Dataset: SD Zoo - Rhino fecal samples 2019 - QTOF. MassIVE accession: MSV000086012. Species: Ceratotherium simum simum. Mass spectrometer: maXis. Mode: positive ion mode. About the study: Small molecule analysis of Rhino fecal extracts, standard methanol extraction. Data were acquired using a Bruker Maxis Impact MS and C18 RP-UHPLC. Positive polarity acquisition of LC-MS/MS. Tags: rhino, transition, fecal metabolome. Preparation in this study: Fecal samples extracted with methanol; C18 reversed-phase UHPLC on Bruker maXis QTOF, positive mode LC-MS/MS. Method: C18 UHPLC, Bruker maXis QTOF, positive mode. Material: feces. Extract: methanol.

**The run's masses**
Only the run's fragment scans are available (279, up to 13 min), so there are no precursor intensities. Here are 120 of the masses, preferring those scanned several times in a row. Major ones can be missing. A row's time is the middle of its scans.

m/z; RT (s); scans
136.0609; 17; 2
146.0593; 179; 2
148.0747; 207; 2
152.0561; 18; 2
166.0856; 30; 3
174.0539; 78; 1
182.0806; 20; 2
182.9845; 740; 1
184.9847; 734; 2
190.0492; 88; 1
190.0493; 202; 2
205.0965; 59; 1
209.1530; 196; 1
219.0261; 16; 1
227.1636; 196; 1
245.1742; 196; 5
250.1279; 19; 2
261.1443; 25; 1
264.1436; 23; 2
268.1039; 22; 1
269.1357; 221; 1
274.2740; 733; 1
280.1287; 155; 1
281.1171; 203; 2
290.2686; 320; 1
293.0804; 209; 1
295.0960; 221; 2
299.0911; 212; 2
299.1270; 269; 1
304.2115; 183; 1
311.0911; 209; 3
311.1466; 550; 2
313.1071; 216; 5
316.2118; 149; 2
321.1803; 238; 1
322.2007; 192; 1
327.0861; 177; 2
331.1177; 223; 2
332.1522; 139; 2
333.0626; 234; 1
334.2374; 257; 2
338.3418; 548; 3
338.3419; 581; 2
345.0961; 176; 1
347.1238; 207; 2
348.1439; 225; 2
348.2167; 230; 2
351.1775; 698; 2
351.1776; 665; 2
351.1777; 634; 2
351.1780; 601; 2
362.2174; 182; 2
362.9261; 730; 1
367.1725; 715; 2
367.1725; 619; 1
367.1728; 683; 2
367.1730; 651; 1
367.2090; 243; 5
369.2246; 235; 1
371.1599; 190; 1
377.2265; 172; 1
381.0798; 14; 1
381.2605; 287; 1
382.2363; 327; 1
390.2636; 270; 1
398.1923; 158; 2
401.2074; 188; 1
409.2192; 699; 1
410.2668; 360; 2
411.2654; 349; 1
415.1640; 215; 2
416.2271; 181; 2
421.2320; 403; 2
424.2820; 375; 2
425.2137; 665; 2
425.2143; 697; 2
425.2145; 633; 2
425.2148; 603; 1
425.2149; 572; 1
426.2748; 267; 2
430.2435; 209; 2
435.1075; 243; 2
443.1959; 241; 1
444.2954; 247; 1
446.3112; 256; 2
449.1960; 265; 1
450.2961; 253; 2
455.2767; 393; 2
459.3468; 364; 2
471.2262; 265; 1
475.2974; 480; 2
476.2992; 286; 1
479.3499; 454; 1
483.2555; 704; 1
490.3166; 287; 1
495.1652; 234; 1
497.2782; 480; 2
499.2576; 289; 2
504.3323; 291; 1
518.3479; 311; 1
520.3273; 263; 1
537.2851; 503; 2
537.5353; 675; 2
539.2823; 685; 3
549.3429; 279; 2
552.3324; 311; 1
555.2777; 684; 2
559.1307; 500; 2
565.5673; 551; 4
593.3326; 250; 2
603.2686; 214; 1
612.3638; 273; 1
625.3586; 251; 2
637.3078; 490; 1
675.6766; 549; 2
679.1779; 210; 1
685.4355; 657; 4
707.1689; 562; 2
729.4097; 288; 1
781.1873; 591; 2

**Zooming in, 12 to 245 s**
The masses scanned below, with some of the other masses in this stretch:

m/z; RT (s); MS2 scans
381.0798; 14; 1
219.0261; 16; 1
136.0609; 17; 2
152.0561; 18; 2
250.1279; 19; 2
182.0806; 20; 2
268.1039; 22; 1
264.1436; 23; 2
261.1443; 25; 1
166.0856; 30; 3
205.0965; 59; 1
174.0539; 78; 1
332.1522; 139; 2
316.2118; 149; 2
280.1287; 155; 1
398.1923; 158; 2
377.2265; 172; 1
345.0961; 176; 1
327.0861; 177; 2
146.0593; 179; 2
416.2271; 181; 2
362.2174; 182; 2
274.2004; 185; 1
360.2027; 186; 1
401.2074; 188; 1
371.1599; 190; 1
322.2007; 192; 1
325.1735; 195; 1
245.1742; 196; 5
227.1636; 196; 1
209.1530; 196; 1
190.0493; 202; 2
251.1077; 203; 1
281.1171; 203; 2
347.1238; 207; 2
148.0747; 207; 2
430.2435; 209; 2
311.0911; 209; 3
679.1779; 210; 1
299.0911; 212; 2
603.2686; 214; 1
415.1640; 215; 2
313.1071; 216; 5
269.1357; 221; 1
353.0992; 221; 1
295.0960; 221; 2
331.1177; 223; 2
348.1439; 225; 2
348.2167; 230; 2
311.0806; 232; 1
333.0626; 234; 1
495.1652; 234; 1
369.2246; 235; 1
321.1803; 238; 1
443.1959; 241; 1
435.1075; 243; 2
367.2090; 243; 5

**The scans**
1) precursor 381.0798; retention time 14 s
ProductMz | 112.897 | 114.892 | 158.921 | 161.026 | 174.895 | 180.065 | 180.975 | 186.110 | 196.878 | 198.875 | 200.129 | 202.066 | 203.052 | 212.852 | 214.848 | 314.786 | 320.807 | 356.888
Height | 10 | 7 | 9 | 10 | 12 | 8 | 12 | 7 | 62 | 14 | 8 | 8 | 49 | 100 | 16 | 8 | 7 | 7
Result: Reads as inorganic or metal-containing ion. This scan alone may not settle the call.

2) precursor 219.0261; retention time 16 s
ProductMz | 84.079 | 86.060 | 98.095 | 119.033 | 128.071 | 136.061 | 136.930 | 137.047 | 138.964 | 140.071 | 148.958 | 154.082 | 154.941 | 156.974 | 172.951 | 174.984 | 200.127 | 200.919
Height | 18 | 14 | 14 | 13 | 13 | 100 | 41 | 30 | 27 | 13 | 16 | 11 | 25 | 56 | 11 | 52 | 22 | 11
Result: Reads as inorganic or metal-containing ion. This scan alone may not settle the call.

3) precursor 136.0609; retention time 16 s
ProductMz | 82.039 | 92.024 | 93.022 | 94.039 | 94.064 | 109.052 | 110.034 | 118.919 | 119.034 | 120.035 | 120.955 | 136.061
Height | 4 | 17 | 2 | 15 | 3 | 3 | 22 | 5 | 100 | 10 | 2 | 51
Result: Losses from the precursor: NH3 to 119.034. Formula: undetermined. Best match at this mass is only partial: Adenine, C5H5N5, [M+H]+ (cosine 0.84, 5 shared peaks).

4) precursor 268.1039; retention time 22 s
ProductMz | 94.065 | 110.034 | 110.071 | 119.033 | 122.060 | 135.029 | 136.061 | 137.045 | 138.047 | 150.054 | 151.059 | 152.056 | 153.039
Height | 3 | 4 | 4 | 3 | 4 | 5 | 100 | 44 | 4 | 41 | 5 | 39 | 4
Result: [M+H]+ of C10H13N5O4; best candidate, uncertain: Adenosine, Nc1ncnc2c1ncn2C1OC(CO)C(O)C1O. Class: Purine nucleosides.
Peak formulas, by exact mass: m/z 122.060 C7H8NO+; m/z 135.029 C5H3N4O+; m/z 136.061 C5H6N5+; m/z 137.045 C5H5N4O+; m/z 150.054 C8H8NO2+; m/z 152.056 C5H6N5O+; m/z 153.039 C5H5N4O2+
Possible structures for C10H13N5O4 [M+H]+ (probability): Adenosine, Nc1ncnc2c1ncn2C1OC(CO)C(O)C1O: 0.65; 2'-Deoxyguanosine, N=c1nc(O)c2ncn(C3CC(O)C(CO)O3)c2[nH]1: 0.03; none of these: 0.32

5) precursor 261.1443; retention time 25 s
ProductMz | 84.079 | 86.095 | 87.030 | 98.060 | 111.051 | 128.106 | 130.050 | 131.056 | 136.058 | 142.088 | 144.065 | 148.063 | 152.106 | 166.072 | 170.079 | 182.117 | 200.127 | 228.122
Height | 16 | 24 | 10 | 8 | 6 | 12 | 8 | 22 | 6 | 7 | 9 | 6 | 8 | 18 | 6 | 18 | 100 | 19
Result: Ion formula probably C11H21N2O5+.
Peak formulas, by exact mass: m/z 84.079 C5H10N+; m/z 86.095 C5H12N+; m/z 98.060 C5H8NO+; m/z 128.106 C7H14NO+; m/z 130.050 C5H8NO3+; m/z 136.058 C4H10NO4+; m/z 144.065 C6H10NO3+; m/z 152.106 C9H14NO+; m/z 170.079 C8H12NO3+; m/z 182.117 C10H16NO2+; m/z 200.127 C10H18NO3+

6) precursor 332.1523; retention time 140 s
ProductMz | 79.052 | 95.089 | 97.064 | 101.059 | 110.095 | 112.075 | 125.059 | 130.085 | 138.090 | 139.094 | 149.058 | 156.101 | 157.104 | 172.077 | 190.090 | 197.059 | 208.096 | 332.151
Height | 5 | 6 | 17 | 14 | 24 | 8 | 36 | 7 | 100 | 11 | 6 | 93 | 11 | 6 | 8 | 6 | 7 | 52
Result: Ion formula probably C15H26NO5S+.
Peak formulas, by exact mass: m/z 97.064 C6H9O+; m/z 101.059 C5H9O2+; m/z 110.095 C7H12N+; m/z 112.075 C6H10NO+; m/z 125.059 C7H9O2+; m/z 130.085 C6H12NO2+; m/z 138.090 C8H12NO+; m/z 149.058 C9H9O2+; m/z 156.101 C8H14NO2+; m/z 172.077 C8H14NOS+; m/z 190.090 C8H16NO2S+; m/z 208.096 C11H14NO3+; m/z 332.151 C15H26NO5S+ precursor

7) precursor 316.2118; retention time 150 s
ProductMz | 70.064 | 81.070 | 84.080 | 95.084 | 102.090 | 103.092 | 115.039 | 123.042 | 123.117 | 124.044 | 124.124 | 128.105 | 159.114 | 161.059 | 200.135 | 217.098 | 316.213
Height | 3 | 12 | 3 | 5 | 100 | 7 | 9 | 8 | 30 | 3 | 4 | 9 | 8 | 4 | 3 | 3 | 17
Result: Likely formula C16H29NO5 ([M+H]+, ion C16H30NO5+). Class: Fatty Acyls.
Peak formulas, by exact mass: m/z 81.070 C6H9+; m/z 95.084 C7H11+; m/z 102.090 C5H12NO+; m/z 115.039 C5H7O3+; m/z 123.042 C7H7O2+; m/z 123.117 C9H15+; m/z 128.105 C7H14NO+; m/z 316.213 C16H30NO5+ precursor
Possible structures for C16H29NO5 [M+H]+ (probability): COC(=O)CCC(=O)OCCN1C(C)(C)CC(O)CC1(C)C: 0.11; CC1(C)CC(OC(=O)CCCC(=O)O)CC(C)(C)N1CCO (in silico): 0.03; COC(=O)CCC(=O)OC1CC(C)(C)N(CCO)C(C)(C)C1 (in silico): 0.03; none of these: 0.83

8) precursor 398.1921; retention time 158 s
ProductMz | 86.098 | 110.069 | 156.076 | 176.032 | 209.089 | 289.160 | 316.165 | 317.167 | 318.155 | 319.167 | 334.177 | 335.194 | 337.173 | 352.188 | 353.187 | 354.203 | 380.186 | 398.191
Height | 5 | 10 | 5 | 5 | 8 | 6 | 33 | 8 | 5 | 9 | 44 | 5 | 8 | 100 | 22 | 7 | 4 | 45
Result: Ion formula probably C18H28N3O7+.
Peak formulas, by exact mass: m/z 156.076 C6H10N3O2+; m/z 176.032 C9H6NO3+; m/z 316.165 C17H22N3O3+; m/z 318.155 C14H24NO7+; m/z 334.177 C17H24N3O4+; m/z 337.173 C17H25N2O5+; m/z 352.188 C17H26N3O5+; m/z 354.203 C17H28N3O5+; m/z 398.191 C18H28N3O7+ precursor

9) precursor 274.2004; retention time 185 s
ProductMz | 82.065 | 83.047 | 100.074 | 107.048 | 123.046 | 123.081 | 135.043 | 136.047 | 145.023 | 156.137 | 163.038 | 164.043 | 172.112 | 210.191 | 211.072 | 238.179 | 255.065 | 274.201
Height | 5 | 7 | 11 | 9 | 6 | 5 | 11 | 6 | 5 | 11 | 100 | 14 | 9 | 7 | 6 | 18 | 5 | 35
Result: Likely formula C14H27NO4 ([M+H]+, ion C14H28NO4+). Some main peaks are unassigned, so the spectrum may be mixed.

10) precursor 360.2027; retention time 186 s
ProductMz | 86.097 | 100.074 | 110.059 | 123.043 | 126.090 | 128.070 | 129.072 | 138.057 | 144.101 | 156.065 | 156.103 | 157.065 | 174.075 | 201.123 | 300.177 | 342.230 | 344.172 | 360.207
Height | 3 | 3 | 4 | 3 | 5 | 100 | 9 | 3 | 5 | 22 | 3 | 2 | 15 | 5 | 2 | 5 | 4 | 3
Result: Likely formula C17H29NO7 ([M+H]+, ion C17H30NO7+).
Peak formulas, by exact mass: m/z 126.090 C7H12NO+; m/z 128.070 C6H10NO2+; m/z 144.101 C7H14NO2+; m/z 156.065 C7H10NO3+; m/z 174.075 C7H12NO4+

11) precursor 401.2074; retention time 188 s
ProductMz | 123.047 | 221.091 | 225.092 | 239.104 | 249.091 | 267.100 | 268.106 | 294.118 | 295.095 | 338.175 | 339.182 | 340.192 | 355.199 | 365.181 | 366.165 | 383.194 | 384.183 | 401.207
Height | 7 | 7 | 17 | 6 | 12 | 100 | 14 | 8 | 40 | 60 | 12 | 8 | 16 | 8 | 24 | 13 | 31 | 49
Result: Ion formula probably C22H29N2O5+.
Peak formulas, by exact mass: m/z 221.091 C11H13N2O3+; m/z 225.092 C15H13O2+; m/z 239.104 C16H15O2+; m/z 267.100 C17H15O3+; m/z 338.175 C21H24NO3+; m/z 340.192 C21H26NO3+; m/z 355.199 C21H27N2O3+; m/z 365.181 C22H25N2O3+; m/z 366.165 C22H24NO4+; m/z 383.194 C22H27N2O4+; m/z 401.207 C22H29N2O5+ precursor

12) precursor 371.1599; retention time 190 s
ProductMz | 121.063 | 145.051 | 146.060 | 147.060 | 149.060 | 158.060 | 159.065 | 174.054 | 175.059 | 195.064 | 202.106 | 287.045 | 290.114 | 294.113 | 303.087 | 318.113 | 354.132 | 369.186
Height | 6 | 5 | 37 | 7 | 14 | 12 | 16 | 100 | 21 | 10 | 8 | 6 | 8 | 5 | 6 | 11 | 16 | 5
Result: Ion formula probably C20H23N2O5+.
Peak formulas, by exact mass: m/z 121.063 C8H9O+; m/z 146.060 C9H8NO+; m/z 149.060 C9H9O2+; m/z 158.060 C10H8NO+; m/z 159.065 C7H11O4+; m/z 174.054 C10H8NO2+; m/z 195.064 C10H11O4+; m/z 202.106 C9H16NO4+; m/z 290.114 C19H16NO2+; m/z 294.113 C18H16NO3+; m/z 318.113 C20H16NO3+; m/z 354.132 C20H20NO5+

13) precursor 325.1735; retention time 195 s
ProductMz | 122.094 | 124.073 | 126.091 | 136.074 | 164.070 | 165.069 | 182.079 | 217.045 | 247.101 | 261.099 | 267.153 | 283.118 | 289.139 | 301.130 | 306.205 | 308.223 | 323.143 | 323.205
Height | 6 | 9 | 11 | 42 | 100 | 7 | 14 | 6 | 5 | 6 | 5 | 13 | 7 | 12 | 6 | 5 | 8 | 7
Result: Ion formula probably C16H25N2O5+. This scan alone may not settle the call.
Peak formulas, by exact mass: m/z 126.091 C7H12NO+; m/z 136.074 C8H10NO+; m/z 164.070 C9H10NO2+; m/z 165.069 C13H9+; m/z 182.079 C9H12NO3+

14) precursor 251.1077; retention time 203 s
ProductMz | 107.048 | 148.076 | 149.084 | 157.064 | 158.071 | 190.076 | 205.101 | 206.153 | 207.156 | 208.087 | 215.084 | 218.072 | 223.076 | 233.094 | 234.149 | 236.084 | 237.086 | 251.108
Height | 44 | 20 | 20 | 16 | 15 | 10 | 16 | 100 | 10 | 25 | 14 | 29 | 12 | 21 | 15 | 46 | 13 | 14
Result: Losses from the precursor: C2H4 to 223.076, CH2O2 to 205.101. Formula: undetermined. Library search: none.

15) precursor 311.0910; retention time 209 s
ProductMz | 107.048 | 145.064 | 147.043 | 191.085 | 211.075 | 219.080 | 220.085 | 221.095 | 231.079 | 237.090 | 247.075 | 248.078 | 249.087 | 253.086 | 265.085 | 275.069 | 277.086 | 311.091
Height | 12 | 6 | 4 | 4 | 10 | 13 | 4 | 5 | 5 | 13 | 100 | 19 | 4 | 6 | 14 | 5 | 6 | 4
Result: Likely formula C18H14O5 ([M+H]+, ion C18H15O5+).
Peak formulas, by exact mass: m/z 107.048 C7H7O+; m/z 145.064 C10H9O+; m/z 191.085 C15H11+; m/z 211.075 C14H11O2+; m/z 219.080 C16H11O+; m/z 221.095 C16H13O+; m/z 231.079 C17H11O+; m/z 237.090 C16H13O2+; m/z 247.075 C17H11O2+; m/z 253.086 C16H13O3+; m/z 265.085 C17H13O3+; m/z 275.069 C18H11O3+; m/z 311.091 C18H15O5+ precursor

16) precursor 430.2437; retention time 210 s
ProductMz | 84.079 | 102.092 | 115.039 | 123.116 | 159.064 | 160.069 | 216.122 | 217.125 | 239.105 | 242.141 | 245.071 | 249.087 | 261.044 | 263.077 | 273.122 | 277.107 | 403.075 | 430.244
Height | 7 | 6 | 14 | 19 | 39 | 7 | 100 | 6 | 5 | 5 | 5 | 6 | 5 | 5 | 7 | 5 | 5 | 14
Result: [M+H]+ of C21H35NO8, probably COC(=O)CCC(=O)OCCN1C(C)(C)CC(OC(=O)CCC(=O)OC)CC1(C)C.
Peak formulas, by exact mass: m/z 102.092 C5H12NO+; m/z 115.039 C5H7O3+ (piece *C(=O)CCC(=O)OC); m/z 123.116 C9H15+; m/z 159.064 C7H11O4+ (piece *CCOC(=O)CCC(=O)OC); m/z 216.122 C10H18NO4+; m/z 263.077 C10H15O8+; m/z 430.244 C21H36NO8+ precursor
Possible structures for C21H35NO8 [M+H]+ (probability): COC(=O)CCC(=O)OCCN1C(C)(C)CC(OC(=O)CCC(=O)OC)CC1(C)C: 0.75; none of these: 0.25

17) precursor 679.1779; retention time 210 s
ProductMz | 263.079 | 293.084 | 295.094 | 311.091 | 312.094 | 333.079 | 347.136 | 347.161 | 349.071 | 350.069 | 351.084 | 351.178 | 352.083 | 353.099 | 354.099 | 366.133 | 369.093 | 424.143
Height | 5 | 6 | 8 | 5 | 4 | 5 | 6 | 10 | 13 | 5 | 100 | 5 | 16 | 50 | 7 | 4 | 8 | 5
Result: Ion formula probably C36H32NaO12+.
Peak formulas, by exact mass: m/z 347.136 C24H20NaO+

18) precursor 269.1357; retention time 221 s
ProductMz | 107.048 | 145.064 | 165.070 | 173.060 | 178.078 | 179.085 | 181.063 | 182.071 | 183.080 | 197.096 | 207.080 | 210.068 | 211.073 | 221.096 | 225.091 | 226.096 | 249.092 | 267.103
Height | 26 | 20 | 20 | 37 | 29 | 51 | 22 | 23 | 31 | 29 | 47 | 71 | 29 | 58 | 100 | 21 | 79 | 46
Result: Likely calcium adduct ion: CaC12H25N2S+.

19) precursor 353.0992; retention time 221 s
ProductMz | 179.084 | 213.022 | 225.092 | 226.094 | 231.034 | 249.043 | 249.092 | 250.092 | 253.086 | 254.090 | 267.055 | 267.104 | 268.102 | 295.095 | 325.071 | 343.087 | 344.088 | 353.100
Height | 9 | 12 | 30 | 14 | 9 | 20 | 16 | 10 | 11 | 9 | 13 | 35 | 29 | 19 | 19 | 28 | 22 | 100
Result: Ion formula probably C18H18NaO6+. This scan alone may not settle the call.

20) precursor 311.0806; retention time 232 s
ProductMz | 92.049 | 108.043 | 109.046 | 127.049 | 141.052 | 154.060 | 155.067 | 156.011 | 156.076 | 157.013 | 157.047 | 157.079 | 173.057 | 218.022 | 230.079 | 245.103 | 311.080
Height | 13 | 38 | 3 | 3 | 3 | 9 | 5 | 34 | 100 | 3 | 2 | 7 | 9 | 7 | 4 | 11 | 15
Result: [M+H]+ of C12H14N4O4S, probably Sulfadimethoxine, COc1cc(NS(=O)(=O)c2ccc(N)cc2)nc(OC)n1. Class: Benzene and substituted derivatives.
Peak formulas, by exact mass: m/z 92.049 C6H6N+ (piece *c1ccc(N)cc1); m/z 108.043 C6H6NO+; m/z 154.060 C6H8N3O2+ (piece *Nc1cc(OC)nc(OC)n1); m/z 156.011 C6H6NO2S+ (piece *S(=O)(=O)c1ccc(N)cc1); m/z 156.076 C6H10N3O2+ (piece *Nc1cc(OC)nc(OC)n1); m/z 218.022 C6H8N3O4S+ (piece *S(=O)(=O)Nc1cc(OC)nc(OC)n1); m/z 245.103 C12H13N4O2+; m/z 311.080 C12H15N4O4S+ precursor
Possible structures for C12H14N4O4S [M+H]+ (probability): Sulfadimethoxine, COc1cc(NS(=O)(=O)c2ccc(N)cc2)nc(OC)n1: 0.79; sulphamoprine, COc1cc(OC)nc(NS(=O)(=O)c2ccc(N)cc2)n1: 0.09; Sulfadoxine, COc1ncnc(NS(=O)(=O)c2ccc(N)cc2)c1OC: 0.05; none of these: 0.07

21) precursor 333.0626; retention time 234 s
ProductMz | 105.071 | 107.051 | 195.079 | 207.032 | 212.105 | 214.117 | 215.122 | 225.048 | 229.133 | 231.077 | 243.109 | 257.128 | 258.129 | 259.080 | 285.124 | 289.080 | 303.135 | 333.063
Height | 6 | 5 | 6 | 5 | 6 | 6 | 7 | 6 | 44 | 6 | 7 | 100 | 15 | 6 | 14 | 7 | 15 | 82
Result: Elutes with scan 20, and together they fit one molecule, C12H14N4O4S, as [M+H]+ there and [M+Na]+ here. So this ion is probably C12H14N4NaO4S+.

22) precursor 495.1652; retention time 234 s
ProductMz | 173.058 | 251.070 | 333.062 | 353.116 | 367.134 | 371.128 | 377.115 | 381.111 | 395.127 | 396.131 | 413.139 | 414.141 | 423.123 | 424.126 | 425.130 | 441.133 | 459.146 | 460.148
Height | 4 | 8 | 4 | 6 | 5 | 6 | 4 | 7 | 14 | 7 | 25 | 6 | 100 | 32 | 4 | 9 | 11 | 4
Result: Ion formula probably C27H27O9+.
Peak formulas, by exact mass: m/z 251.070 C16H11O3+; m/z 333.062 C16H13O8+; m/z 353.116 C24H17O3+; m/z 377.115 C26H17O3+; m/z 381.111 C25H17O4+; m/z 395.127 C26H19O4+; m/z 413.139 C26H21O5+; m/z 423.123 C27H19O5+; m/z 441.133 C27H21O6+

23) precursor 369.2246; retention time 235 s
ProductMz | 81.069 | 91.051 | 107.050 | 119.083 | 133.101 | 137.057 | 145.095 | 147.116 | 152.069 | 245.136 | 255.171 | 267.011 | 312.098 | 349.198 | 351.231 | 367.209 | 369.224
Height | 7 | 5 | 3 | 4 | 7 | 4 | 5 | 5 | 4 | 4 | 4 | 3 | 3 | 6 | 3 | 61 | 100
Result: Ion formula probably C18H34NaO6+. This scan alone may not settle the call.

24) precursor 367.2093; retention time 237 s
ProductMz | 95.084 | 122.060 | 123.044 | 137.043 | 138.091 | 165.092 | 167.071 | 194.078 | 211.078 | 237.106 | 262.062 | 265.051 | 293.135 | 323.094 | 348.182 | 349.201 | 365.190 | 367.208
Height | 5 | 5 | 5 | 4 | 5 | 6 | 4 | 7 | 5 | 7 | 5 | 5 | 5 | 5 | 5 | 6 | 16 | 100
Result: Ion formula probably C18H32NaO6+. This scan alone may not settle the call.

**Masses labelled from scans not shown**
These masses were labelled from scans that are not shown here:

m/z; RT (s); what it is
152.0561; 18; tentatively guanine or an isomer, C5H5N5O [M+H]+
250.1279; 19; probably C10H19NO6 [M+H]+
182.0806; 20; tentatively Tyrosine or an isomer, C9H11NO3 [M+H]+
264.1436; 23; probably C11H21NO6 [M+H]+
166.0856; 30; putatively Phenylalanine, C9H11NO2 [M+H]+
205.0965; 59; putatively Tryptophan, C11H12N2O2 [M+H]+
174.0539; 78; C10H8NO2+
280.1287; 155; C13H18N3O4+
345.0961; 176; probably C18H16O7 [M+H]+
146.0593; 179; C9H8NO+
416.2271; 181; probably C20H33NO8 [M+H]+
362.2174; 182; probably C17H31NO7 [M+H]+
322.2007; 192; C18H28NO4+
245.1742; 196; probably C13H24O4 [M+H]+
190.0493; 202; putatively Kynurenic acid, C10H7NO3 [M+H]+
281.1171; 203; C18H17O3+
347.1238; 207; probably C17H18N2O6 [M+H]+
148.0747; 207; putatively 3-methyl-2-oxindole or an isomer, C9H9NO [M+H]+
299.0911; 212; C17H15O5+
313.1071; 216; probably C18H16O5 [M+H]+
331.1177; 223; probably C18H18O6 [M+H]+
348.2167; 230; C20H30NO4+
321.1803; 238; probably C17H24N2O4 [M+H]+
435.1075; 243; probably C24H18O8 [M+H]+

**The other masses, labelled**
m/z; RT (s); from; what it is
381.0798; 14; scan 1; probably an inorganic or metal-containing ion
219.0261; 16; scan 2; probably an inorganic or metal-containing ion
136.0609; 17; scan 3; no label
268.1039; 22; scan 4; tentatively Adenosine, C10H13N5O4 [M+H]+
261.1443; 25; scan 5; tentatively C11H21N2O5+
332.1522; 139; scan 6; tentatively C15H26NO5S+
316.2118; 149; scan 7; probably C16H29NO5 [M+H]+
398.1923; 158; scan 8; tentatively C18H28N3O7+
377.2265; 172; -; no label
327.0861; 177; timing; probably [M+H-H2O]+ of the molecule that gives 345.0961 (C18H16O7)
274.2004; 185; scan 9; probably C14H27NO4 [M+H]+ (the spectrum may be mixed)
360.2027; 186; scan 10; probably C17H29NO7 [M+H]+
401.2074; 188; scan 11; tentatively C22H29N2O5+
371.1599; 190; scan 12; tentatively C20H23N2O5+
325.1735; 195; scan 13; tentatively C16H25N2O5+
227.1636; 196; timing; probably [M+H-H2O]+ of the molecule that gives 245.1742 (C13H24O4)
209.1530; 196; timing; probably [M+H-2H2O]+ of the molecule that gives 245.1742 (C13H24O4)
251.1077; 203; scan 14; no label
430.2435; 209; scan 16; likely COC(=O)CCC(=O)OCCN1C(C)(C)CC(OC(=O)CCC(=O)OC)CC1(C)C, C21H35NO8 [M+H]+, usually a lab contaminant
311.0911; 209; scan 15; probably C18H14O5 [M+H]+
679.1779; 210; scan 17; tentatively C36H32NaO12+
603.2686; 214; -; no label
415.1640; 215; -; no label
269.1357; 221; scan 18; probably a calcium adduct ion
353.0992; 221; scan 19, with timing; probably [M+Na]+ of the molecule that gives 331.1177 (C18H18O6)
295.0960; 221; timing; probably [M+H-2H2O]+ of the molecule that gives 331.1177 (C18H18O6)
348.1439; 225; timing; probably [M+NH4]+ of the molecule that gives 331.1177 (C18H18O6)
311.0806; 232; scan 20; likely Sulfadimethoxine, C12H14N4O4S [M+H]+, often an added standard
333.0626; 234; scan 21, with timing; probably [M+Na]+ of the molecule that gives 311.0806 (likely Sulfadimethoxine), often an added standard
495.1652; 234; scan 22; tentatively C27H27O9+
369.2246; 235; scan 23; tentatively C18H34NaO6+
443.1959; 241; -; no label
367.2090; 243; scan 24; tentatively C18H32NaO6+

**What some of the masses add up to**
- At 176 s, 2 masses probably come from one molecule, C18H16O7: 345.0961 [M+H]+ and 327.0861 [M+H-H2O]+.
- At 196 s, 3 masses probably come from one molecule, C13H24O4: 245.1742 [M+H]+, 227.1636 [M+H-H2O]+ and 209.1530 [M+H-2H2O]+.
- At 223 s, 4 masses probably come from one molecule, C18H18O6: 331.1177 [M+H]+, 353.0992 [M+Na]+, 348.1439 [M+NH4]+ and 295.0960 [M+H-2H2O]+.
- At 232 s, 2 masses probably come from one molecule, likely Sulfadimethoxine (C12H14N4O4S), often an added standard: 311.0806 [M+H]+ and 333.0626 [M+Na]+.